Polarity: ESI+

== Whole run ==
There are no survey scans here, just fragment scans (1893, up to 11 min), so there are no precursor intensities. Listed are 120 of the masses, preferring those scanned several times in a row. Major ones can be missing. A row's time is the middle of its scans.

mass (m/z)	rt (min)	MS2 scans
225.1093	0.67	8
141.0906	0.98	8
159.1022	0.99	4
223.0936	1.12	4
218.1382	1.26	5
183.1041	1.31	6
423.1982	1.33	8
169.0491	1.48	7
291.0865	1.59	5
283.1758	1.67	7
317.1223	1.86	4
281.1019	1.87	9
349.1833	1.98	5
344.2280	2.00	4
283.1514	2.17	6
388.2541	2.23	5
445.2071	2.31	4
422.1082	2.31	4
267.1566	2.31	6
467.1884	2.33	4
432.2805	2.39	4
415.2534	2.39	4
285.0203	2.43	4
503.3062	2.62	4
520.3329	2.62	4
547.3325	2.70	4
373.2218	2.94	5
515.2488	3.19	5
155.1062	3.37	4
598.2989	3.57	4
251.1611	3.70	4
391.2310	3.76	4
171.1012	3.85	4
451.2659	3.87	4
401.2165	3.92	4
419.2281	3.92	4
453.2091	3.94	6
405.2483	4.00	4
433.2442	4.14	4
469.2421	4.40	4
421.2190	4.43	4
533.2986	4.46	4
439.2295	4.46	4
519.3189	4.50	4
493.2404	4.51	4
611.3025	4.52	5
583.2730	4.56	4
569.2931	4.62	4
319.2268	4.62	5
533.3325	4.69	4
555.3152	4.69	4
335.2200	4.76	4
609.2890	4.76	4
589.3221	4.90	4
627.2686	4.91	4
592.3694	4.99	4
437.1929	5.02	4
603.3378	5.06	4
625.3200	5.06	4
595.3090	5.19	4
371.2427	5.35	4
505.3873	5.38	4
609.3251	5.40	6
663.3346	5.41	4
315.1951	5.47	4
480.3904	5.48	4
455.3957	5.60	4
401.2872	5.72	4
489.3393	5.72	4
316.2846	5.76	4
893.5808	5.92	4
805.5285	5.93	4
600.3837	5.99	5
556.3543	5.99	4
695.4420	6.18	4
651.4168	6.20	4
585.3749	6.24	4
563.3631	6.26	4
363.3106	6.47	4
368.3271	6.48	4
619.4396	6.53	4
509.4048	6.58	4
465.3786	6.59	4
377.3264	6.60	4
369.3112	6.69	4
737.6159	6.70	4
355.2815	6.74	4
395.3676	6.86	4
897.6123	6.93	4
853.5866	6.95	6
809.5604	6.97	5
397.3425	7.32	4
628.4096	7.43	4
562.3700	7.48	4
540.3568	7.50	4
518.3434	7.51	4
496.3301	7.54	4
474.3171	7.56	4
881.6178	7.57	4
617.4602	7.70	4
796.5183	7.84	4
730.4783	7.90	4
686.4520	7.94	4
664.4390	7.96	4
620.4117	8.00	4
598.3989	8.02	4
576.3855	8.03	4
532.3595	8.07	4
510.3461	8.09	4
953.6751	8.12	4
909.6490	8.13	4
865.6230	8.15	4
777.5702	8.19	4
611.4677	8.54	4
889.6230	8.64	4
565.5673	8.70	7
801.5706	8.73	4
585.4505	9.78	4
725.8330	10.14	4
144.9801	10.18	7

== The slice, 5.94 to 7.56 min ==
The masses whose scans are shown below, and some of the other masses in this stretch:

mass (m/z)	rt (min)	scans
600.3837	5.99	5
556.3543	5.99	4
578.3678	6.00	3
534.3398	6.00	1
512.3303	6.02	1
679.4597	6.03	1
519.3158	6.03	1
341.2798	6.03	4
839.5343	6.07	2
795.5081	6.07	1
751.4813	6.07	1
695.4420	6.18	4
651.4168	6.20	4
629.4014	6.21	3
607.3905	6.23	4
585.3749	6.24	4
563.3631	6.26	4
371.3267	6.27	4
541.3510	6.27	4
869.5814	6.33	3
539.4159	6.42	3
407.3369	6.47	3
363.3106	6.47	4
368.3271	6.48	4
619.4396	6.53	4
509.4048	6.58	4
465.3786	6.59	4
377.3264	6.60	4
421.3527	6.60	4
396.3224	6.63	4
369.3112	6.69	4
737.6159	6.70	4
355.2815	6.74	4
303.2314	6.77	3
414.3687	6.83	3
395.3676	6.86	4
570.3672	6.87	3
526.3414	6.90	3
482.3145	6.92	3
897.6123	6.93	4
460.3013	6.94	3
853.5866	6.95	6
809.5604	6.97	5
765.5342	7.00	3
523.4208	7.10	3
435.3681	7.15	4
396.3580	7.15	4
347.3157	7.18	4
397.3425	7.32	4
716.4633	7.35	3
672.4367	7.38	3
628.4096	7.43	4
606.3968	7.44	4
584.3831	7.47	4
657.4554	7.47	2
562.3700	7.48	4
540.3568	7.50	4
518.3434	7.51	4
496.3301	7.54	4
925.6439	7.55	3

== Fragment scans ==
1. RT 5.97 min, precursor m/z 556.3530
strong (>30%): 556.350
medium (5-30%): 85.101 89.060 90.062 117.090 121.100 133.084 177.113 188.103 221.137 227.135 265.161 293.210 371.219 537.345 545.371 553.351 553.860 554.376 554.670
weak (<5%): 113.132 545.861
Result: Small ions: 121.100 C9H13+, 113.132 C8H17+, 89.060 C4H9O2+, 85.101 C6H13+.

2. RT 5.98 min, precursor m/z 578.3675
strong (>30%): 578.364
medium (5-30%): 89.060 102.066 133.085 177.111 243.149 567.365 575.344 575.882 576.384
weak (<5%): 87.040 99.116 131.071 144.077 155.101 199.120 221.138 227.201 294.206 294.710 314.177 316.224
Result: Small ions: 102.066 C3H8N3O+, 89.060 C4H9O2+.

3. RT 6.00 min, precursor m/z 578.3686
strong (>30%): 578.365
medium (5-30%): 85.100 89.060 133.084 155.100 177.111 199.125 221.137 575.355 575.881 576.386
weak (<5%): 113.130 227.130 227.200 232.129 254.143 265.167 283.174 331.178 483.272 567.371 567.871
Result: Ion formula probably C32H52NO8+. This ion alone may not settle the call.

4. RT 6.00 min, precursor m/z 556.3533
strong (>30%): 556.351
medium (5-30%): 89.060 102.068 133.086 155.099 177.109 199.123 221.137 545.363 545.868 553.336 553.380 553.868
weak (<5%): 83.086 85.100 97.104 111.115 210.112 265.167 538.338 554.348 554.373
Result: Small ions: 133.086 C6H13O3+, 89.060 C4H9O2+, 85.100 C6H13+, 83.086 C6H11+.

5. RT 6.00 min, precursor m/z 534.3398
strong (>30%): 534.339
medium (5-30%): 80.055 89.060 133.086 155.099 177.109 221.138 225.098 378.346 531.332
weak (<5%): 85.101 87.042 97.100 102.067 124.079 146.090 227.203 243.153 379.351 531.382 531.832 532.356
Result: Small ions: 133.086 C6H13O3+, 89.060 C4H9O2+, 85.101 C6H13+.

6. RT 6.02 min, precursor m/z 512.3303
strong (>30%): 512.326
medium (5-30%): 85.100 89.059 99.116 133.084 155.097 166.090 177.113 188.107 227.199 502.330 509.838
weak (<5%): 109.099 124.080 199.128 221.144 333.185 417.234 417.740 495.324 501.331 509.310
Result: Small ions: 99.116 C7H15+, 89.059 C4H9O2+, 85.100 C6H13+.

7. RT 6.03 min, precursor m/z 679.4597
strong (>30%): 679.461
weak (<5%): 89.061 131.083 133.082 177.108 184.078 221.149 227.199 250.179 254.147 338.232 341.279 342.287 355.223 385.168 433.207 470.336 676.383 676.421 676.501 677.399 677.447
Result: Ion formula probably C33H68NaO12+. This ion alone may not settle the call.

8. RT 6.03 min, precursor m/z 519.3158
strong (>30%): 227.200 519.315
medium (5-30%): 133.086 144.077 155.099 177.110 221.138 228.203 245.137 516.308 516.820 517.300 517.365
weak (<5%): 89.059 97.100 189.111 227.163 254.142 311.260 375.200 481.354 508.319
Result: Small ions: 144.077 C5H10N3O2+, 133.086 C6H13O3+, 97.100 C7H13+.

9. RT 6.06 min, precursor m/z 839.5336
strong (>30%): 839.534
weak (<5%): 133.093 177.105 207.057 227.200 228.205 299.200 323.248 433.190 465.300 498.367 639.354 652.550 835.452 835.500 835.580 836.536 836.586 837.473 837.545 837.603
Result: Ion formula probably C40H80NaO16+. This ion alone may not settle the call.

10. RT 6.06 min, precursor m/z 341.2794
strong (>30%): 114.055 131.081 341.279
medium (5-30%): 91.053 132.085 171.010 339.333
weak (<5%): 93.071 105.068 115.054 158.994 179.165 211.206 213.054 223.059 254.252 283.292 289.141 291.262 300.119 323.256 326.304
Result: Likely formula C19H36N2O3 ([M+H]+, ion C19H37N2O3+). This scan alone may not settle the call.
Fragment ions: 341.279: precursor; 211.206: C14H27O+; 131.081: C5H11N2O2+; 114.055: C5H8NO2+; 91.053: C7H7+

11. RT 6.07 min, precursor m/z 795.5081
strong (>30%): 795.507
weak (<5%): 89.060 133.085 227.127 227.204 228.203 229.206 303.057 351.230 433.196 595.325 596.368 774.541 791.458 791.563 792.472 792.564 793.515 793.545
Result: Ion formula C38H76NaO15+; adduct and structure open. This ion alone may not settle the call.

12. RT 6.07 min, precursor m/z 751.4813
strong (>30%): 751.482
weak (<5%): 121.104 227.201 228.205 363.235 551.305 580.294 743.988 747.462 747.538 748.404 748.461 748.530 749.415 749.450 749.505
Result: Ion formula probably C36H72NaO14+.

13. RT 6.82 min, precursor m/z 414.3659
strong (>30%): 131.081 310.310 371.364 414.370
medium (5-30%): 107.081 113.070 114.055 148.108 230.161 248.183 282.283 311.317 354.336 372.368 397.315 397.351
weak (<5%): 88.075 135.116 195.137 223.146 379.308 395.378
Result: Small ions: 148.108 C5H14N3O2+, 131.081 C5H11N2O2+, 114.055 C5H8NO2+, 113.070 C5H9N2O+, 107.081 C3H11N2O2+.

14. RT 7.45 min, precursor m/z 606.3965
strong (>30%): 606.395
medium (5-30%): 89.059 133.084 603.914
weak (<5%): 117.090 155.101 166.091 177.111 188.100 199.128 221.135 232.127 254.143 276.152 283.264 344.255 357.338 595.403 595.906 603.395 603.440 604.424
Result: Unknown.

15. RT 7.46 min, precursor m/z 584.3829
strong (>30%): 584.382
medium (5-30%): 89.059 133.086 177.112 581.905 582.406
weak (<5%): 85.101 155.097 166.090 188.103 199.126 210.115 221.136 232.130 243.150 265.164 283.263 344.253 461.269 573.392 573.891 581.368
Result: Small ions: 133.086 C6H13O3+, 89.059 C4H9O2+, 85.101 C6H13+.

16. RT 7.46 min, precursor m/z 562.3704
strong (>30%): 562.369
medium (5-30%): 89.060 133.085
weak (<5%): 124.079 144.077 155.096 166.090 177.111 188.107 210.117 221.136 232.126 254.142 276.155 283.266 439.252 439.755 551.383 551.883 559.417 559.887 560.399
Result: Small ions: 144.077 C5H10N3O2+, 89.060 C4H9O2+.

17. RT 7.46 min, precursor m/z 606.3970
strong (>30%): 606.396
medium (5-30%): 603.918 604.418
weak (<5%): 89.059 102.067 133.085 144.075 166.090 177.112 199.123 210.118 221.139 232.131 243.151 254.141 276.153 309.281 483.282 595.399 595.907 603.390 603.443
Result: Small ions: 89.059 C4H9O2+.

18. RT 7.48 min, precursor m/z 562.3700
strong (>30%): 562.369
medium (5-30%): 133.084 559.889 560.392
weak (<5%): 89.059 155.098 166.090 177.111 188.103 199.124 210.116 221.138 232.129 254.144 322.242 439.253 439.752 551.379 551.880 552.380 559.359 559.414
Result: Small ions: 89.059 C4H9O2+.

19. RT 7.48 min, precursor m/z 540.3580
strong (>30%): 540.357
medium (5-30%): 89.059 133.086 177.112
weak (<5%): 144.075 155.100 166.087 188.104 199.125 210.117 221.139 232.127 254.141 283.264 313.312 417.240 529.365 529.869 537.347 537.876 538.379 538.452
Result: Ion formula probably C28H52NaO8+. What was isolated is the M+1 isotope of that ion.

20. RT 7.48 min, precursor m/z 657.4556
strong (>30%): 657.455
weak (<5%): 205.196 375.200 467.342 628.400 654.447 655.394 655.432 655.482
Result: Ion formula C34H66NaO10+; adduct and structure open. This scan alone may not settle the call.

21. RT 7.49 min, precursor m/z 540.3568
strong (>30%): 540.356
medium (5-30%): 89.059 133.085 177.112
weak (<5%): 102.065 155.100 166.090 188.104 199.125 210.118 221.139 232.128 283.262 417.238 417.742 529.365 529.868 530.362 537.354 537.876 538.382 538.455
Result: Small ions: 102.065 C3H8N3O+.

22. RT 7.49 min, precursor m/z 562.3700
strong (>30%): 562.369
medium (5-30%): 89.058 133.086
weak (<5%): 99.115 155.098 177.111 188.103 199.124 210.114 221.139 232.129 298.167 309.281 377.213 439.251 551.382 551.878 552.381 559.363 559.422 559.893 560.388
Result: Small ions: 133.086 C6H13O3+.

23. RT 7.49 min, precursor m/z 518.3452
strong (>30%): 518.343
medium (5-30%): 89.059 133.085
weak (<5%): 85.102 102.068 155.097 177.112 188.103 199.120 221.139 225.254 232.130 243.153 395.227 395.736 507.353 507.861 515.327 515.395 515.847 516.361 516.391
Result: Small ions: 89.059 C4H9O2+.

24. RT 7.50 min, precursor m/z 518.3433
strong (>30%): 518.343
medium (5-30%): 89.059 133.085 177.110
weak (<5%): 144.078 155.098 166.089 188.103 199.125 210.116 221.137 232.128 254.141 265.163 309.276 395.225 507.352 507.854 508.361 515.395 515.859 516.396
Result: Small ions: 89.059 C4H9O2+.

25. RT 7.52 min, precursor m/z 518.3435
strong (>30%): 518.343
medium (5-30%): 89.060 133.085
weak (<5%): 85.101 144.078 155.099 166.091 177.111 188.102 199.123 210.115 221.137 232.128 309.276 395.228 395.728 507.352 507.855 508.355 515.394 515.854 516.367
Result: Small ions: 89.060 C4H9O2+, 85.101 C6H13+.

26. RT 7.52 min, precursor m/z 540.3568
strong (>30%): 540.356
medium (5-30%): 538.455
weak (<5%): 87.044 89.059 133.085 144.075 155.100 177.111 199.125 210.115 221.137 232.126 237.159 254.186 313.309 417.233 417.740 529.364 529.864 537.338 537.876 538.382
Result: Small ions: 89.059 C4H9O2+, 87.044 C4H7O2+.

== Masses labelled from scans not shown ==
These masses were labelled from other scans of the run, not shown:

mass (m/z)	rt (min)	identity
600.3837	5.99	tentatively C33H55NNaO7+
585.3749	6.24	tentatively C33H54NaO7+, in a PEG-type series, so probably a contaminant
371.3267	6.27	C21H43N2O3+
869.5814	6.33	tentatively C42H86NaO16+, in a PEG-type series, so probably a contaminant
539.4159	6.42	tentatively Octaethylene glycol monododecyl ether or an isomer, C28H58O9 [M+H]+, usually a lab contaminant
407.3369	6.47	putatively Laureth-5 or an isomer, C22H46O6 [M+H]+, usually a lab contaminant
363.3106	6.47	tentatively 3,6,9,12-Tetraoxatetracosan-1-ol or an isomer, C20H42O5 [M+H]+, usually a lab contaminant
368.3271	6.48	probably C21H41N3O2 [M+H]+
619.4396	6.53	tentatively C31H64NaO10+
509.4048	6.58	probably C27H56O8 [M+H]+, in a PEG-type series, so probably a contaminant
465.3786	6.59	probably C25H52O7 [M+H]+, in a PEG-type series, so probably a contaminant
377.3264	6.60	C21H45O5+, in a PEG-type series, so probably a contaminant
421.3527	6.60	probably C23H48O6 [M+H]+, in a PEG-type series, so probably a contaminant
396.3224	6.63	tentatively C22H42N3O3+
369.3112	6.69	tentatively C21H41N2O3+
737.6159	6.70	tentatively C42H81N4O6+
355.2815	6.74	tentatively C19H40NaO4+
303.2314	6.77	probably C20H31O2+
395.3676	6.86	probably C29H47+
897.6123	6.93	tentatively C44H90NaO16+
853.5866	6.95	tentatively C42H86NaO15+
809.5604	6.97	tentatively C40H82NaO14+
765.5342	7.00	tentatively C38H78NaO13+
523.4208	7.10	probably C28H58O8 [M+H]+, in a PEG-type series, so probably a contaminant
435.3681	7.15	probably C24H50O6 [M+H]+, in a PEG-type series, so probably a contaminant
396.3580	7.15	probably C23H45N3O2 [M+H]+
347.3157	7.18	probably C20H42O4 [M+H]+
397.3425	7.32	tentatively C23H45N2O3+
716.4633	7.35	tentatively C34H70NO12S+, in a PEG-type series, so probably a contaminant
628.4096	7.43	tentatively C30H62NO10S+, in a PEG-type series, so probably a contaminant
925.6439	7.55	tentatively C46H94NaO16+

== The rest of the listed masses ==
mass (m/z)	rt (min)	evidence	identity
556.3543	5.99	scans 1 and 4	no label
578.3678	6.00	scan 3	tentatively C32H52NO8+
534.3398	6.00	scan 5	no label
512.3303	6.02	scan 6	no label
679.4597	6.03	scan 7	tentatively C33H68NaO12+
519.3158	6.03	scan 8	no label
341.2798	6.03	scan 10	probably C19H36N2O3 [M+H]+
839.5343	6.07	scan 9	tentatively C40H80NaO16+
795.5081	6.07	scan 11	probably C38H76NaO15+
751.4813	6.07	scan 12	tentatively C36H72NaO14+
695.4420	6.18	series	probably a PEG-type polymer or detergent, one of a series 44.026 Da apart in neutral mass
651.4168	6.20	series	probably a PEG-type polymer or detergent, one of a series 44.026 Da apart in neutral mass
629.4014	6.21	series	probably a PEG-type polymer or detergent, one of a series 44.026 Da apart in neutral mass
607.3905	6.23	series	probably a PEG-type polymer or detergent, one of a series 44.026 Da apart in neutral mass
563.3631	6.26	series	probably a PEG-type polymer or detergent, one of a series 44.026 Da apart in neutral mass
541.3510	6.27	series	probably a PEG-type polymer or detergent, one of a series 44.026 Da apart in neutral mass
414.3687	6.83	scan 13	no label
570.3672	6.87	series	probably a PEG-type polymer or detergent, one of a series 44.026 Da apart in neutral mass
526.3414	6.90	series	probably a PEG-type polymer or detergent, one of a series 44.026 Da apart in neutral mass
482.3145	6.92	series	probably a PEG-type polymer or detergent, one of a series 44.026 Da apart in neutral mass
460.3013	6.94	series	probably a PEG-type polymer or detergent, one of a series 44.026 Da apart in neutral mass
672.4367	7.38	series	probably a PEG-type polymer or detergent, one of a series 44.026 Da apart in neutral mass
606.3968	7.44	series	probably a PEG-type polymer or detergent, one of a series 44.026 Da apart in neutral mass
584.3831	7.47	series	probably a PEG-type polymer or detergent, one of a series 44.026 Da apart in neutral mass
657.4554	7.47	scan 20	probably C34H66NaO10+
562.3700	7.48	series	probably a PEG-type polymer or detergent, one of a series 44.026 Da apart in neutral mass
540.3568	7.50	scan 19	perhaps an isotope peak of C28H52NaO8+, in a PEG-type series, so probably a contaminant
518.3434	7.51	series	probably a PEG-type polymer or detergent, one of a series 44.026 Da apart in neutral mass
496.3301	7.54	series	probably a PEG-type polymer or detergent, one of a series 44.026 Da apart in neutral mass